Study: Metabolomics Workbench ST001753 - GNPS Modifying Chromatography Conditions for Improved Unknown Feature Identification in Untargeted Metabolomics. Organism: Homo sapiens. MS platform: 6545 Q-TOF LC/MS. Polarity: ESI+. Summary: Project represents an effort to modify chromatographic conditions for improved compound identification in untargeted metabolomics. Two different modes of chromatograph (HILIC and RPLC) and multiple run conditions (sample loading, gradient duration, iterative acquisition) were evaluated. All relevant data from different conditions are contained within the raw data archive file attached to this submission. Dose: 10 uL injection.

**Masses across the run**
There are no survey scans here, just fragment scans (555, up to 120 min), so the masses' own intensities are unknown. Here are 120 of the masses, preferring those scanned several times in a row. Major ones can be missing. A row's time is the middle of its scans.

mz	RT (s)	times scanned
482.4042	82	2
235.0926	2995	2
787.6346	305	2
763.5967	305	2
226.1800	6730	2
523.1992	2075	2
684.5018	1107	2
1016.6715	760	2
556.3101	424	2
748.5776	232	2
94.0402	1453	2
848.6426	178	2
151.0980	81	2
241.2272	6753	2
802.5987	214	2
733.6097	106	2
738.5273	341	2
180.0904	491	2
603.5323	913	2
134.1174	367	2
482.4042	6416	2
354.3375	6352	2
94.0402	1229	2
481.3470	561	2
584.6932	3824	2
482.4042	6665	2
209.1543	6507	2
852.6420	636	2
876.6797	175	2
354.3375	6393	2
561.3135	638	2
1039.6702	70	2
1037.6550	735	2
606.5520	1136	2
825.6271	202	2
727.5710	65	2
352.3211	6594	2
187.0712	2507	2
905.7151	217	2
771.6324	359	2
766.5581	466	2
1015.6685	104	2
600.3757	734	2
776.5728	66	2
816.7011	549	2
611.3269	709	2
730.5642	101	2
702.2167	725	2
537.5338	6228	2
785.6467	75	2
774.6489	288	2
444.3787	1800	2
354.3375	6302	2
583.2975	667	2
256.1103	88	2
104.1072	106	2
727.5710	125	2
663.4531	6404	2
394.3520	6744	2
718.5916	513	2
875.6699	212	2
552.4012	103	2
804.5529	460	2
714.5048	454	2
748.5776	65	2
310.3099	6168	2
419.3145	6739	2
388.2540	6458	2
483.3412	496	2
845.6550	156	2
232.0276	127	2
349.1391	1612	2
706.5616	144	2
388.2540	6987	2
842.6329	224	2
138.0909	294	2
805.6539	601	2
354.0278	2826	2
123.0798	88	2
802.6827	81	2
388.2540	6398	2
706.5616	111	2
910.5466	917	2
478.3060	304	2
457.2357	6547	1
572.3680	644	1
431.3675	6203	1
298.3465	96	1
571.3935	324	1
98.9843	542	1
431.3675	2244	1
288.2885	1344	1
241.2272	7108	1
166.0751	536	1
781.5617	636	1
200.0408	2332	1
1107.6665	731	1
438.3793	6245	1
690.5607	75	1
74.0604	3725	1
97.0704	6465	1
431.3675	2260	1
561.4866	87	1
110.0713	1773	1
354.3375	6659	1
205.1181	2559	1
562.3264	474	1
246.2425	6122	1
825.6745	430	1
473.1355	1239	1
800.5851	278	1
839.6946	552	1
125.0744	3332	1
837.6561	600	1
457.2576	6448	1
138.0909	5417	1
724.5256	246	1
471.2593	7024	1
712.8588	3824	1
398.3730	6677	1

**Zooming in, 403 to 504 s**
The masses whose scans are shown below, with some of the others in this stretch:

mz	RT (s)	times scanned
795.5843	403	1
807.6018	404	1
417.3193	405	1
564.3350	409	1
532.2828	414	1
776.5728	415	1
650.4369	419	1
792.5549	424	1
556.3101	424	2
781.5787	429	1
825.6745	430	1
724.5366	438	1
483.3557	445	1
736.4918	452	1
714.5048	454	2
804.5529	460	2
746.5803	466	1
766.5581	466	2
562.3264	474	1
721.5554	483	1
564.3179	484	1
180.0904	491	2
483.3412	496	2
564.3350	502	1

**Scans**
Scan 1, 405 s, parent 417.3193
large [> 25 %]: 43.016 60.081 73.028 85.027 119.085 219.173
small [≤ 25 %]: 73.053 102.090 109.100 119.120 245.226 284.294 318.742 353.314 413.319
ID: Fragments with one fitting formula: 73.028 C3H5O2+, 60.081 C3H10N+.

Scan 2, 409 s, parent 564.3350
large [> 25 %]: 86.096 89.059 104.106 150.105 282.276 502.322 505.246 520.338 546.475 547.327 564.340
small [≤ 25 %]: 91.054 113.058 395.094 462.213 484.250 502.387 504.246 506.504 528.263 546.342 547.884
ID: Fragments with one fitting formula: 104.106 C5H14NO+, 91.054 C7H7+, 89.059 C4H9O2+, 86.096 C5H12N+. Possible markers: 104.106 (choline), 91.054 (benzyl or tropylium), 89.059 (polyethylene glycol unit).

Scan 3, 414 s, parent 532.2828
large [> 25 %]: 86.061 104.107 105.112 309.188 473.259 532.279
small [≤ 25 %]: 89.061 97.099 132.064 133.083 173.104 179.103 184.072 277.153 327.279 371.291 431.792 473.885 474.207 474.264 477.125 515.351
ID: Fragments with one fitting formula: 105.112 C3H13N4+, 104.107 C5H14NO+, 86.061 C4H8NO+. Possible markers: 104.107 (choline).

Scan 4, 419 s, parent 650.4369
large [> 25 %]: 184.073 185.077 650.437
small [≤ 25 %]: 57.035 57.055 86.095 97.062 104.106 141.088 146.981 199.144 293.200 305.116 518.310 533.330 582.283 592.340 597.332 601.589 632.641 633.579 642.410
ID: Ion formula probably C33H65NO9P+.
Fragment ions: 57.035: C3H5O+ | 184.073: C5H15NO4P+ | 650.437: precursor

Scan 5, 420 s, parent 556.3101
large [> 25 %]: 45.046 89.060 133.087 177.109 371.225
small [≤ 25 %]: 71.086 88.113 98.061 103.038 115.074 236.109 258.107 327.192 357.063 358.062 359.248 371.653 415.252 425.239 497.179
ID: Fragments with one fitting formula: 98.061 C5H8NO+, 89.060 C4H9O2+. Possible markers: 89.060 (polyethylene glycol unit).

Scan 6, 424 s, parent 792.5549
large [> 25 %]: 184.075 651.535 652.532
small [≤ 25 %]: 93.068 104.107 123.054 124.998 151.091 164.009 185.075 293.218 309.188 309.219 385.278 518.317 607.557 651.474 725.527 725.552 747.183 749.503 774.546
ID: Ion formula probably C45H79NO8P+.
Fragment ions: 104.107: C5H14NO+ | 184.075: C12H10NO+ | 518.317: C30H47O5P+• | 651.535: C43H71O4+ | 652.532: C42H70NO4+ | 725.552: C42H78O7P+ | 774.546: C45H77NO7P+

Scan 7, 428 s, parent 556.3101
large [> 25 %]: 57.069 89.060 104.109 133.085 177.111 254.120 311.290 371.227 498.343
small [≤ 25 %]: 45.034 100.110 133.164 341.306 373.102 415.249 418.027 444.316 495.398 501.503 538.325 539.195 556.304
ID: Fragments with one fitting formula: 89.060 C4H9O2+, 57.069 C4H9+, 45.034 C2H5O+. Possible markers: 89.060 (polyethylene glycol unit).

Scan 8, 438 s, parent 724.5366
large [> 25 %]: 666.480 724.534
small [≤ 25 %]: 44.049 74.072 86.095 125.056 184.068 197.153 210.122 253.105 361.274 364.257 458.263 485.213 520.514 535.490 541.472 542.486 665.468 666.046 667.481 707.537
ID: Fragments with one fitting formula: 86.095 C5H12N+, 74.072 C2H8N3+, 44.049 C2H6N+.

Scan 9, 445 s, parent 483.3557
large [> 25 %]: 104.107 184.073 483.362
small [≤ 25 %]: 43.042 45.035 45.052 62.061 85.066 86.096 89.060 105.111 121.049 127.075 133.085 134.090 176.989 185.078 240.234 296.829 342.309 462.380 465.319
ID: Fragments with one fitting formula: 104.107 C5H14NO+, 89.060 C4H9O2+, 86.096 C5H12N+, 85.066 C5H9O+, 62.061 C2H8NO+. Possible markers: 104.107 (choline).

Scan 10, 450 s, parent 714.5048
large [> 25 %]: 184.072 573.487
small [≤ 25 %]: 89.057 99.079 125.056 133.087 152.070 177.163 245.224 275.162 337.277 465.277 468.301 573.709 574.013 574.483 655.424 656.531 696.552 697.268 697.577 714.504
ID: Ion formula C39H73NO8P+; adduct and structure open. Class: Glycerophospholipids.
Fragment ions: 99.079: C6H11O+ | 177.163: C13H21+ | 184.072: C5H15NO4P+ | 245.224: C18H29+ | 573.487: C37H65O4+ | 574.483: C36H64NO4+ | 714.504: precursor

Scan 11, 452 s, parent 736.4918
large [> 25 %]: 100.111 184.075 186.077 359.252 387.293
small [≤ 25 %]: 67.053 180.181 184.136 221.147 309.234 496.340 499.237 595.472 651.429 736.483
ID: Ion formula C39H72NNaO8P+; adduct and structure open. Another ion of the same compound would help confirm this.
Fragment ions: 67.053: C5H7+ | 100.111: C6H14N+ | 184.075: C12H10NO+ | 387.293: C28H37N+• | 736.483: precursor

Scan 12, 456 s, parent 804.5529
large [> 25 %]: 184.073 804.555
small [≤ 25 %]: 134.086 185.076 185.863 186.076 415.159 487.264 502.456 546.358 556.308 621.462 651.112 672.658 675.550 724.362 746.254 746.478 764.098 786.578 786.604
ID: Fragments are those of a phosphatidylcholine. Mass fits PC 38:7, C46H78NO8P, as [M+H]+. Only the total of carbons and double bonds is known.
Fragment ions: 184.073: C5H15NO4P+ | 546.358: C28H53NO7P+ | 746.478: C42H69NO8P+ | 804.555: precursor

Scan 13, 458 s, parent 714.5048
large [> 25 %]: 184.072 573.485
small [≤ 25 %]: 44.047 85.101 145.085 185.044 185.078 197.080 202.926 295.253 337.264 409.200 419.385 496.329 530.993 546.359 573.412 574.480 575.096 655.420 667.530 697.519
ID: Ion formula C39H73NO8P+; adduct and structure open.
Fragment ions: 85.101: C6H13+ | 145.085: C7H13O3+ | 197.080: C10H13O4+ | 573.485: C37H65O4+ | 574.480: C36H64NO4+

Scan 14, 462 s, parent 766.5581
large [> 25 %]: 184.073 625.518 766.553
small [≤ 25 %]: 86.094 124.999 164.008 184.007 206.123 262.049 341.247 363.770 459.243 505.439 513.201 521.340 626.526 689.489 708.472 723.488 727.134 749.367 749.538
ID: Ion formula probably C40H81NO10P+.
Fragment ions: 124.999: C2H6O4P+ | 184.073: C5H15NO4P+ | 505.439: C29H62O4P+ | 625.518: C34H74O7P+ | 626.526: C37H73NO4P+ | 766.553: precursor

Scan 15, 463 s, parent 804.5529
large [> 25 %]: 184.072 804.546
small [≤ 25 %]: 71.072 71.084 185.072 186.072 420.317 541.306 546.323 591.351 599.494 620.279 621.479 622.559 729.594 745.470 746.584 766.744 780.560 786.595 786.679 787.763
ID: [M+H]+ of PC 38:7, C46H78NO8P (rule-based lipid annotation). Sum composition; the individual chains are not resolved.
Fragment ions: 184.072: C5H15NO4P+ | 546.323: C27H49NO8P+ | 804.546: precursor

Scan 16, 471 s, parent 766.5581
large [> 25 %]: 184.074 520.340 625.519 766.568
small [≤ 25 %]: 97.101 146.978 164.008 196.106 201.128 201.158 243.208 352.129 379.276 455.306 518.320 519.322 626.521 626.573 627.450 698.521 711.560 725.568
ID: Ion formula probably C40H81NO10P+.
Fragment ions: 97.101: C7H13+ | 184.074: C5H15NO4P+ | 201.128: C14H17O+ | 352.129: C17H23NO5P+ | 520.340: C26H51NO7P+ | 626.573: C38H76NO5+

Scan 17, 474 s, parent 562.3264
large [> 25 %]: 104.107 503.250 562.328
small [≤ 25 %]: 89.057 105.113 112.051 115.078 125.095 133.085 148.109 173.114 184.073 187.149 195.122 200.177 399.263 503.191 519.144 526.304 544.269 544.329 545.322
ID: Likely the lipid LPC 18:0 (C26H54NO7P, [M+K]+).
Fragment ions: 104.107: C5H14NO+ | 125.095: C8H13O+ | 399.263: C24H40KO2+ | 503.250: C23H45KO7P+ | 526.304: C26H50KNO5P+ | 562.328: precursor

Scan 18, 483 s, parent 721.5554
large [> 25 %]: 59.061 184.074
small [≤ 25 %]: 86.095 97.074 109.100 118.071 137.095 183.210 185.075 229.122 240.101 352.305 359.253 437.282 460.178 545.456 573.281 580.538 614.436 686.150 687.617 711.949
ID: Losses from the precursor: C2H8NO4P to 580.538. Fragments with one fitting formula: 59.061 C2H7N2+.

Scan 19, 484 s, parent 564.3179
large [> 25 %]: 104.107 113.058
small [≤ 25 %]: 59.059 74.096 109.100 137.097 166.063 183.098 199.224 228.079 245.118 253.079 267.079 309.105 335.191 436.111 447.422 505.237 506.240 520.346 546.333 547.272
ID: Fragments with one fitting formula: 137.097 C9H13O+, 104.107 C5H14NO+, 74.096 C4H12N+, 59.059 C2H7N2+. Possible markers: 104.107 (choline).

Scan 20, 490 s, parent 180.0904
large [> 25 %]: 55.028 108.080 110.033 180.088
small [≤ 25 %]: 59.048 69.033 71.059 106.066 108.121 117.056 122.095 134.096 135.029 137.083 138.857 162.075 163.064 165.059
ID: Fragments with one fitting formula: 134.096 C9H12N+.

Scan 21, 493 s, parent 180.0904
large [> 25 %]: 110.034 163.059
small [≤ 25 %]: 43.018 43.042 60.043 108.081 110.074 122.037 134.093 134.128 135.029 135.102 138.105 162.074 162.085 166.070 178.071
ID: Fragments with one fitting formula: 108.081 C7H10N+, 60.043 C2H6NO+, 43.018 C2H3O+.

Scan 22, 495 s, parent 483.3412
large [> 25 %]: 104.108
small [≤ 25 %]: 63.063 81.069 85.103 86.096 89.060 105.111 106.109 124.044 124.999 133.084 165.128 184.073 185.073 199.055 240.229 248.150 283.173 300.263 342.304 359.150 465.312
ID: Fragments with one fitting formula: 104.108 C5H14NO+, 89.060 C4H9O2+, 86.096 C5H12N+. Possible markers: 104.108 (choline).

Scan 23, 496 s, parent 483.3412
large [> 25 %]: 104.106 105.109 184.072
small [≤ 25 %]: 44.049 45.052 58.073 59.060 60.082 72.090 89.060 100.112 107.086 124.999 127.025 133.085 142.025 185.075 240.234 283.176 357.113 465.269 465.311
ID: Fragments with one fitting formula: 104.106 C5H14NO+, 100.112 C6H14N+, 89.060 C4H9O2+, 60.082 C3H10N+, 59.060 C2H7N2+, 44.049 C2H6N+. Possible markers: 104.106 (choline), 89.060 (polyethylene glycol unit).

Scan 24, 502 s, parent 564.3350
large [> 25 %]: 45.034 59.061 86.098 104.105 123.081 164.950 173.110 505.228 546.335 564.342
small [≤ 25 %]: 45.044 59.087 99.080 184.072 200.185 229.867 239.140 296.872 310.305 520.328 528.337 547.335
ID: Fragments with one fitting formula: 59.061 C2H7N2+, 45.034 C2H5O+.

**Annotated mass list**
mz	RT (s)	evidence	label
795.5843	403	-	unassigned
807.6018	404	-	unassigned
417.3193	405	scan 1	unassigned
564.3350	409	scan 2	unassigned
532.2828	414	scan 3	unassigned
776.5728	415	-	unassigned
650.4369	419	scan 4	tentatively C33H65NO9P+
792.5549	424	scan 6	tentatively C45H79NO8P+
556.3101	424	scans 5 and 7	unassigned
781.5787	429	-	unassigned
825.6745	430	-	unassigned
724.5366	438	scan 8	unassigned
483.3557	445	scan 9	unassigned
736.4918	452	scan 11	probably C39H72NNaO8P+
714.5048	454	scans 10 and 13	C39H73NO8P+
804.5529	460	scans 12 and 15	PC 38:7, C46H78NO8P [M+H]+
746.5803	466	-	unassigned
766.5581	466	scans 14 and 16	tentatively C40H81NO10P+
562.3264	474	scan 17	likely LPC 18:0, C26H54NO7P [M+K]+
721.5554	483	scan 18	unassigned
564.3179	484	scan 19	unassigned
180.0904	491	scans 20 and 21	unassigned
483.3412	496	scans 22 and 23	unassigned
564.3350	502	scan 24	unassigned